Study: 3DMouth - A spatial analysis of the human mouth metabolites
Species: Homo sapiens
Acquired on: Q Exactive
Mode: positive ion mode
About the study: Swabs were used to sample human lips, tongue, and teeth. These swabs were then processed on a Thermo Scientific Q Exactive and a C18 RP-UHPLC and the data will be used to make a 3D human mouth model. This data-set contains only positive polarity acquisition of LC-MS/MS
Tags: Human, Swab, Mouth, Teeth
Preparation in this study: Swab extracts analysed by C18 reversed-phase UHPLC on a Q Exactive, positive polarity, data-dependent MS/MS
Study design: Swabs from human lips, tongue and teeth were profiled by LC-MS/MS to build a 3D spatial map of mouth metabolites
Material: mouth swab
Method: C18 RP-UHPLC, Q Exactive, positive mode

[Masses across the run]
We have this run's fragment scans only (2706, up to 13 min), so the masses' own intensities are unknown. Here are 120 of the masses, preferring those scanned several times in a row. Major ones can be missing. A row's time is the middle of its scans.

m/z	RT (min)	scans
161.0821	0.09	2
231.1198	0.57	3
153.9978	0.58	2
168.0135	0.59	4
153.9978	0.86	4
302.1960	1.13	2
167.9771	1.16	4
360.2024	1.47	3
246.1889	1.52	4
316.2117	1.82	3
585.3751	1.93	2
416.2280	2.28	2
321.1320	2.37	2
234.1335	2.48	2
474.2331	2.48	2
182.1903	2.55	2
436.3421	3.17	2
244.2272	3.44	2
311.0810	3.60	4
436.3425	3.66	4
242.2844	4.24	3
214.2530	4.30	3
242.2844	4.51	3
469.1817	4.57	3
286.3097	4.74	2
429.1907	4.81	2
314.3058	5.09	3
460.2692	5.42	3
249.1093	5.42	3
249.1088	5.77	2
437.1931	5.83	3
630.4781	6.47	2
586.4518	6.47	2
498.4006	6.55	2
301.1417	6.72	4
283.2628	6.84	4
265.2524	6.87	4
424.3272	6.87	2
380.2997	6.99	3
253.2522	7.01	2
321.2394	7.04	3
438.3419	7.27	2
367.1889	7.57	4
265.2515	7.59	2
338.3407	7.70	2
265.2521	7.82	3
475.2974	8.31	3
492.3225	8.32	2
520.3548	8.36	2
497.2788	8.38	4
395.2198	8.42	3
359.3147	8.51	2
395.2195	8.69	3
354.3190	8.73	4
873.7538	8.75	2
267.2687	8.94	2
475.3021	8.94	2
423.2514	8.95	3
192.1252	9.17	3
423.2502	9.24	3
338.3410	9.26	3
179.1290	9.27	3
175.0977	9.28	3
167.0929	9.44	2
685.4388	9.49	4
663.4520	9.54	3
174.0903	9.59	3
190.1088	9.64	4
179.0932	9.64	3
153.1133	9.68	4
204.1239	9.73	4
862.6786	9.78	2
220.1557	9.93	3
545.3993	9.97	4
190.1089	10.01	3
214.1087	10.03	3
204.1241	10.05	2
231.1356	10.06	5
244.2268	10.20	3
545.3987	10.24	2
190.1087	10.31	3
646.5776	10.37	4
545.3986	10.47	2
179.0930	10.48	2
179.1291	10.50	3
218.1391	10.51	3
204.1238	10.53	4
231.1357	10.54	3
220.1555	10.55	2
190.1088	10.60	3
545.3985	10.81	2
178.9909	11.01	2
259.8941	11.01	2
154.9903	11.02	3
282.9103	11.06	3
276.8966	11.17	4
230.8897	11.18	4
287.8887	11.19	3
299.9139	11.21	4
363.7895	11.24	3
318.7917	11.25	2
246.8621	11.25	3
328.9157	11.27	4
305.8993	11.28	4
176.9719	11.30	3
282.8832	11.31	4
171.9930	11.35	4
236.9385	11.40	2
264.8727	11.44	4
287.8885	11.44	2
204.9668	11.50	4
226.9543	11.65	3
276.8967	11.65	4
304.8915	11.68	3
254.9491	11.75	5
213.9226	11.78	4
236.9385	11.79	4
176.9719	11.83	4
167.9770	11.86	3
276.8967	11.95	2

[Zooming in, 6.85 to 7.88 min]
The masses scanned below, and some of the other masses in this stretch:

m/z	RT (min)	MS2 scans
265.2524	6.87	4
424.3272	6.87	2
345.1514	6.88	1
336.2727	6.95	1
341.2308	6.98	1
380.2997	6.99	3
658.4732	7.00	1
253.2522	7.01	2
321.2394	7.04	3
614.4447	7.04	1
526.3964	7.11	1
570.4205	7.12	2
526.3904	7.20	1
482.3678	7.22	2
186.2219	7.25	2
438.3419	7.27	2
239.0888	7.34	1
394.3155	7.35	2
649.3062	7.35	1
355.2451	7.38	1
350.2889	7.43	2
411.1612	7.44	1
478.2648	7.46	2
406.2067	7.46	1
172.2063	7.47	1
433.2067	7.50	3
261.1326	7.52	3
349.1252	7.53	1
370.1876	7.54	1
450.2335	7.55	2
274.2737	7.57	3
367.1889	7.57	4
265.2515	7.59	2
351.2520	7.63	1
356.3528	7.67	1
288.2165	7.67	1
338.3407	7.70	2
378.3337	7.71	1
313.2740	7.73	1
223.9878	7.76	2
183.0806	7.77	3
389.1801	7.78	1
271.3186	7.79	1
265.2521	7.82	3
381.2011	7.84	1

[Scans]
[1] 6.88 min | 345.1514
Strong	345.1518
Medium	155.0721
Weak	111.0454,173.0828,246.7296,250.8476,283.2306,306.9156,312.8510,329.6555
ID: Tentative composition C14H26NaO8+. This ion alone may not settle the call.

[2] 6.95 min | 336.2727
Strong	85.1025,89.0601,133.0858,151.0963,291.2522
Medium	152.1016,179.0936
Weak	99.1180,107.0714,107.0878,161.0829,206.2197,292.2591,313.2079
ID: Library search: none. No confident formula. Neutral losses: CH3NO to 291.2522. By mass alone: 89.0601 C4H9O2+, 85.1025 C6H13+.

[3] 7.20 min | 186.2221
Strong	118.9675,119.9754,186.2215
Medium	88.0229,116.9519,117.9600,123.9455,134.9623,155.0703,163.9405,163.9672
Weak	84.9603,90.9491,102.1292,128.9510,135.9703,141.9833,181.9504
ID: Tentative composition C12H28N+. This scan alone may not settle the call. Some main peaks are unassigned, so the spectrum may be mixed.

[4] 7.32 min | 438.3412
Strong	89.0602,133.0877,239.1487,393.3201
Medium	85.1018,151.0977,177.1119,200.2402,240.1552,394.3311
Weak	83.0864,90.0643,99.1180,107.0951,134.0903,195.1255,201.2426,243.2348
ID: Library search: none. No confident formula. Neutral losses: CH3NO to 393.3201. By mass alone: 89.0602 C4H9O2+, 85.1018 C6H13+.

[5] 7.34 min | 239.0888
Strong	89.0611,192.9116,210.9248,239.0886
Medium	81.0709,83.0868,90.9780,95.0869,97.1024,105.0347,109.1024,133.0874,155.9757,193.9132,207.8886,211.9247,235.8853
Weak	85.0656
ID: Ion formula C10H16NaO5+; adduct and structure open. This ion alone may not settle the call.

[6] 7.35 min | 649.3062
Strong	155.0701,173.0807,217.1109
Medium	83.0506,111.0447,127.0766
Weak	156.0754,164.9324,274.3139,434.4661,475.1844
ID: Fragments: 173.0807 C8H13O4+, 111.0447 C6H7O2+, 83.0506 C5H7O+. Tentative composition C30H49O15+. Confidence 0.66.
Ranked candidates for C30H48O15 [M+H]+:
O=C1CCCCC(=O)OCCOCCOC(=O)CCCCC(=O)OCCOCCOC(=O)CCCCC(=O)OCCOCCO1 (in silico) 0.22
none of these 0.78

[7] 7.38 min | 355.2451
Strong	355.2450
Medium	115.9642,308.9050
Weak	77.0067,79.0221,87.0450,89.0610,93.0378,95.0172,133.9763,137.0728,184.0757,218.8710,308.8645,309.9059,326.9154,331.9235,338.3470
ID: Tentative composition C18H36NaO5+. This ion alone may not settle the call.

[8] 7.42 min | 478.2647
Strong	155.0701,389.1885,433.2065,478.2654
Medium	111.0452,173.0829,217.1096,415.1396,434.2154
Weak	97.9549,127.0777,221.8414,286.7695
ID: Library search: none. No confident formula. Neutral losses: C2H7N to 433.2065. By mass alone: 111.0452 C6H7O2+.

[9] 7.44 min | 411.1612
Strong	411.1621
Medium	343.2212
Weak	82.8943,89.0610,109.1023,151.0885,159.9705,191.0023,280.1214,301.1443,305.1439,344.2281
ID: Tentative composition C18H28NaO9+. This ion alone may not settle the call.

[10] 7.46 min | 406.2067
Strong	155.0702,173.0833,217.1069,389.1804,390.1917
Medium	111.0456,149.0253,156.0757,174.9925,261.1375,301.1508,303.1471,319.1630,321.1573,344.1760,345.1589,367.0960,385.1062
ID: Peaks explained: 389.1804 C18H29O9+, 217.1069 C10H17O5+. Tentatively 1,4,7,14,17-pentaoxacyclotricosane-8,13,18,23-tetrone, O=C1CCCCC(=O)OCCOC(=O)CCCCC(=O)OCCOCCO1 or a related isomer (C18H28O9, [M+NH4]+). Confidence 0.52.
Ranked candidates for C18H28O9 [M+NH4]+:
1,4,7,14,17-pentaoxacyclotricosane-8,13,18,23-tetrone, O=C1CCCCC(=O)OCCOC(=O)CCCCC(=O)OCCOCCO1 0.37
none of these 0.63

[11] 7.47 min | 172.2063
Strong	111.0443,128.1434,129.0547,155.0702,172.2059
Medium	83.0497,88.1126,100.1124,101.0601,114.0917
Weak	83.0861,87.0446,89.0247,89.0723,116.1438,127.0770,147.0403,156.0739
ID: Tentative composition C11H26N+. The call may need more than this one scan.

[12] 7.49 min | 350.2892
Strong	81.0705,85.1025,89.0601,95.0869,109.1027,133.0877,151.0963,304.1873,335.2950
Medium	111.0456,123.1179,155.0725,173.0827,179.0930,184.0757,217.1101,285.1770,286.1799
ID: C18H40NO5+; most likely C18H36O5 as [M+NH4]+. No structure assigned. This scan alone may not settle the call. Confidence 0.79.
Ranked candidates for C18H36O5 [M+NH4]+:
CCCCCCCCCCCOCCOCCOCCOC=O (in silico) 0.11
none of these 0.89

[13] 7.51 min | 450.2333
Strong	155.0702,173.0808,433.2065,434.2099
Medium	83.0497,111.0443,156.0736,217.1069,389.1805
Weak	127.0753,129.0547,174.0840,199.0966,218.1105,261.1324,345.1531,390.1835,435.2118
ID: Assigned product ions: 433.2065 C20H33O10+, 217.1069 C10H17O5+, 173.0808 C8H13O4+, 111.0443 C6H7O2+. [M+NH4]+ of C20H32O10, probably 1,4,7,14,17,20-hexaoxacyclohexacosane-8,13,21,26-tetrone, O=C1CCCCC(=O)OCCOCCOC(=O)CCCCC(=O)OCCOCCO1. Confidence 0.74.
Ranked candidates for C20H32O10 [M+NH4]+:
1,4,7,14,17,20-hexaoxacyclohexacosane-8,13,21,26-tetrone, O=C1CCCCC(=O)OCCOCCOC(=O)CCCCC(=O)OCCOCCO1 0.74
none of these 0.26

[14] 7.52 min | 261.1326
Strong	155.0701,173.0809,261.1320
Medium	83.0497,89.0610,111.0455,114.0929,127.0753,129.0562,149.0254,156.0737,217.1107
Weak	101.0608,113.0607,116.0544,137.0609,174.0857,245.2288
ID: Reads as magnesium adduct ion (MgC12H19N3O2+). Confidence 0.65.

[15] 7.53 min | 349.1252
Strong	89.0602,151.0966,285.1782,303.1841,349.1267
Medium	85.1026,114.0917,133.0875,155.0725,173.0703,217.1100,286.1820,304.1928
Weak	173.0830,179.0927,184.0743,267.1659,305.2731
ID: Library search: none. No confident formula. By mass alone: 133.0875 C6H13O3+, 89.0602 C4H9O2+, 85.1026 C6H13+.

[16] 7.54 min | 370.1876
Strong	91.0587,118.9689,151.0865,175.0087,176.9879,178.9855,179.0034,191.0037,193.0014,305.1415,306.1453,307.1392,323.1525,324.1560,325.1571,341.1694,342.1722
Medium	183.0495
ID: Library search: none. No confident formula.

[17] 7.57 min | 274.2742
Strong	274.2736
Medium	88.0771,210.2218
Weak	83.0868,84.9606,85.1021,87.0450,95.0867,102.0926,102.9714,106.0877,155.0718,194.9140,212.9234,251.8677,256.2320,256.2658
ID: Ion formula C16H36NO2+; adduct and structure open. This scan alone may not settle the call. Confidence 0.94.

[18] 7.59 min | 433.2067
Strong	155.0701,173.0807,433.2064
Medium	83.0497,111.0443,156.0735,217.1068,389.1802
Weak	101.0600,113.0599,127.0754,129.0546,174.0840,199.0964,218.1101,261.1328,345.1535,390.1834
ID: Fragments: 173.0807 C8H13O4+, 111.0443 C6H7O2+, 83.0497 C5H7O+. Tentatively 1,4,7,14,17,20-hexaoxacyclohexacosane-8,13,21,26-tetrone, O=C1CCCCC(=O)OCCOCCOC(=O)CCCCC(=O)OCCOCCO1 (C20H32O10, [M+H]+). Confidence 0.67.
Ranked candidates for C20H32O10 [M+H]+:
1,4,7,14,17,20-hexaoxacyclohexacosane-8,13,21,26-tetrone, O=C1CCCCC(=O)OCCOCCOC(=O)CCCCC(=O)OCCOCCO1 0.67
none of these 0.33

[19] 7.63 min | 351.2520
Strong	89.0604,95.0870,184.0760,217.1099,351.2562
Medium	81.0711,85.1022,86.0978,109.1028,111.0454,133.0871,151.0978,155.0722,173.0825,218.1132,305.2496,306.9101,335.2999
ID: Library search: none. No confident formula. By mass alone: 95.0870 C7H11+, 89.0604 C4H9O2+, 86.0978 C5H12N+, 85.1022 C6H13+, 81.0711 C6H9+.

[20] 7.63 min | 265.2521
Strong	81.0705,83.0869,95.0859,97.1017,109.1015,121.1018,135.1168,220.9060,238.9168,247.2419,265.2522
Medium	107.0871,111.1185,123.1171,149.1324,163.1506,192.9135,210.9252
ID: Tentative composition C18H33O+. This scan alone may not settle the call. Confidence 0.80.

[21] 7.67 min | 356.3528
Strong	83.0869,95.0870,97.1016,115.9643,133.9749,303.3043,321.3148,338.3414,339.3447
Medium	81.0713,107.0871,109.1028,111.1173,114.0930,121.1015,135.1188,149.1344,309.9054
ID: Ion formula C22H46NO2+; adduct and structure open.

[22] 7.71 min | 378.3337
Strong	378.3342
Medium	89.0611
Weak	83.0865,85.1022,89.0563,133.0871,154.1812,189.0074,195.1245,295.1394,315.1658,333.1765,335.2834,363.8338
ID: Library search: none. No confident formula. By mass alone: 133.0871 C6H13O3+, 89.0611 C4H9O2+, 85.1022 C6H13+, 83.0865 C6H11+.

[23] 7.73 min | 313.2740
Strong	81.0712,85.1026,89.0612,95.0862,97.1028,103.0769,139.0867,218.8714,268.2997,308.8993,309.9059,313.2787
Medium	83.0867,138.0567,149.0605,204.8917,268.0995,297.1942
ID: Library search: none. No confident formula. By mass alone: 95.0862 C7H11+, 89.0612 C4H9O2+, 85.1026 C6H13+, 83.0867 C6H11+, 81.0712 C6H9+.

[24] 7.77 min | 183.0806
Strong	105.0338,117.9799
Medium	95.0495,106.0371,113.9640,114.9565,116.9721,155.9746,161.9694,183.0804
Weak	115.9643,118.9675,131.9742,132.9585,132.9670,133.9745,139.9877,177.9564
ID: Fragment formulas: 105.0338 C7H5O+, 95.0495 C6H7O+. [M+H]+ of C13H10O, probably Benzophenone, O=C(c1ccccc1)c1ccccc1. Confidence 0.78. Class: Benzene and substituted derivatives.
Ranked candidates for C13H10O [M+H]+:
Benzophenone, O=C(c1ccccc1)c1ccccc1 0.78
none of these 0.22

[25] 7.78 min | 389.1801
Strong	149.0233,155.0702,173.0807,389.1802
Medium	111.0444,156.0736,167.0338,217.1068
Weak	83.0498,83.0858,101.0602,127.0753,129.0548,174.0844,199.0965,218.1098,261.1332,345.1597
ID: Peaks explained: 173.0807 C8H13O4+, 167.0338 C8H7O4+, 149.0233 C8H5O3+. Tentatively 1,4,7,14,17-pentaoxacyclotricosane-8,13,18,23-tetrone, O=C1CCCCC(=O)OCCOC(=O)CCCCC(=O)OCCOCCO1 (C18H28O9, [M+H]+). Confidence 0.64.
Ranked candidates for C18H28O9 [M+H]+:
1,4,7,14,17-pentaoxacyclotricosane-8,13,18,23-tetrone, O=C1CCCCC(=O)OCCOC(=O)CCCCC(=O)OCCOCCO1 0.64
none of these 0.36

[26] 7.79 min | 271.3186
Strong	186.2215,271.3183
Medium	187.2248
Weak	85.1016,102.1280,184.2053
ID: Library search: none. No confident formula.

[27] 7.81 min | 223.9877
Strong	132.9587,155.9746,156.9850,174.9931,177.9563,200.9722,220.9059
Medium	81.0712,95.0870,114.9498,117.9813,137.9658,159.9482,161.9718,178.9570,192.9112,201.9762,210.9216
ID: Likely inorganic or metal-containing ion. Confidence 0.80.

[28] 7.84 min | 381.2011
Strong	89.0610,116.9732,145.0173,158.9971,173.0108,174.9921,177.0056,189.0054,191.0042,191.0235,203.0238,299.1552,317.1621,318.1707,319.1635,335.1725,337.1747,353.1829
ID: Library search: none. No confident formula. By mass alone: 89.0610 C4H9O2+.

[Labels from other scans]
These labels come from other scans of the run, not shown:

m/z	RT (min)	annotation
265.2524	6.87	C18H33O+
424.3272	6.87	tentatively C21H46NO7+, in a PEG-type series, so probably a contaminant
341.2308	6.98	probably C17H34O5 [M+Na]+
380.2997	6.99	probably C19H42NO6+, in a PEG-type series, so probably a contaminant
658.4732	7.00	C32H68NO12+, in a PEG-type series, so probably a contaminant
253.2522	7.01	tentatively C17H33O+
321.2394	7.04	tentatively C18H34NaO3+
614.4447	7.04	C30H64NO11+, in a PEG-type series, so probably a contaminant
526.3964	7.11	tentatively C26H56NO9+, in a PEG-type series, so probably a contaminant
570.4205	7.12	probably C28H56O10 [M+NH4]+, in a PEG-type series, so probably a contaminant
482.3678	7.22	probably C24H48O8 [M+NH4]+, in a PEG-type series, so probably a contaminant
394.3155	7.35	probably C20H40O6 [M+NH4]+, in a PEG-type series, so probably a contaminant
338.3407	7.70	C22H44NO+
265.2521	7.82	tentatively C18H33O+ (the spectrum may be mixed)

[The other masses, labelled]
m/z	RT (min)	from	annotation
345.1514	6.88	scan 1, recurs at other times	tentatively C14H26NaO8+ (perhaps background, or a peak's tail)
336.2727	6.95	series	probably a PEG-type polymer or detergent, one of a series with steps of C2H4O
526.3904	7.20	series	probably a PEG-type polymer or detergent, one of a series with steps of C2H4O
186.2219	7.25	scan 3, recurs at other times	tentatively C12H28N+ (the spectrum may be mixed) (perhaps background, or a peak's tail)
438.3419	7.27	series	probably a PEG-type polymer or detergent, one of a series with steps of C2H4O
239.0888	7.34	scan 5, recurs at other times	probably C10H16NaO5+ (perhaps background, or a peak's tail)
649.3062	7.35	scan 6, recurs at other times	tentatively C30H49O15+ (perhaps background, or a peak's tail)
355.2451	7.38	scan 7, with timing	probably [M+Na]+ of the molecule that gives 350.2889 (C18H36O5), in a PEG-type series, so probably a contaminant
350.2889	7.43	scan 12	probably C18H36O5 [M+NH4]+, in a PEG-type series, so probably a contaminant
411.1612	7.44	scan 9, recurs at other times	tentatively C18H28NaO9+ (perhaps background, or a peak's tail)
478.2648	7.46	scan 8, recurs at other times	unassigned (perhaps background, or a peak's tail)
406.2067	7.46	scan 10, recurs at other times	tentatively 1,4,7,14,17-pentaoxacyclotricosane-8,13,18,23-tetrone or an isomer, C18H28O9 [M+NH4]+, usually a lab contaminant (perhaps background, or a peak's tail)
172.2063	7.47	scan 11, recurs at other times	tentatively C11H26N+ (perhaps background, or a peak's tail)
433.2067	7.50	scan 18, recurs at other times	tentatively 1,4,7,14,17,20-hexaoxacyclohexacosane-8,13,21,26-tetrone, C20H32O10 [M+H]+, usually a lab contaminant (perhaps background, or a peak's tail)
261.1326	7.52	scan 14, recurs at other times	probably a magnesium adduct ion (perhaps background, or a peak's tail)
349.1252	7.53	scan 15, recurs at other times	unassigned (perhaps background, or a peak's tail)
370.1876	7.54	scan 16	unassigned
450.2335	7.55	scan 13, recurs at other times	likely 1,4,7,14,17,20-hexaoxacyclohexacosane-8,13,21,26-tetrone, C20H32O10 [M+NH4]+, usually a lab contaminant (perhaps background, or a peak's tail)
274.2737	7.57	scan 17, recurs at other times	probably C16H36NO2+ (perhaps background, or a peak's tail)
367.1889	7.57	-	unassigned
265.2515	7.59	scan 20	tentatively C18H33O+
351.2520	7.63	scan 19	unassigned
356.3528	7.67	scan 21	probably C22H46NO2+
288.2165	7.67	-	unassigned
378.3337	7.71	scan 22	unassigned
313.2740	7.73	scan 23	unassigned
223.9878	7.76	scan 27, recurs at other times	probably an inorganic or metal-containing ion (perhaps background, or a peak's tail)
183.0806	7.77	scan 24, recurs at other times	likely Benzophenone, C13H10O [M+H]+, usually a lab contaminant (perhaps background, or a peak's tail)
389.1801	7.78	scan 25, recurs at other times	tentatively 1,4,7,14,17-pentaoxacyclotricosane-8,13,18,23-tetrone, C18H28O9 [M+H]+, usually a lab contaminant (perhaps background, or a peak's tail)
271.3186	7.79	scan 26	unassigned
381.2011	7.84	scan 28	unassigned

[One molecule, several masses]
- At 7.43 min, 2 masses probably come from one molecule, C18H36O5, in a PEG-type series, so probably a contaminant: 350.2889 [M+NH4]+ and 355.2451 [M+Na]+.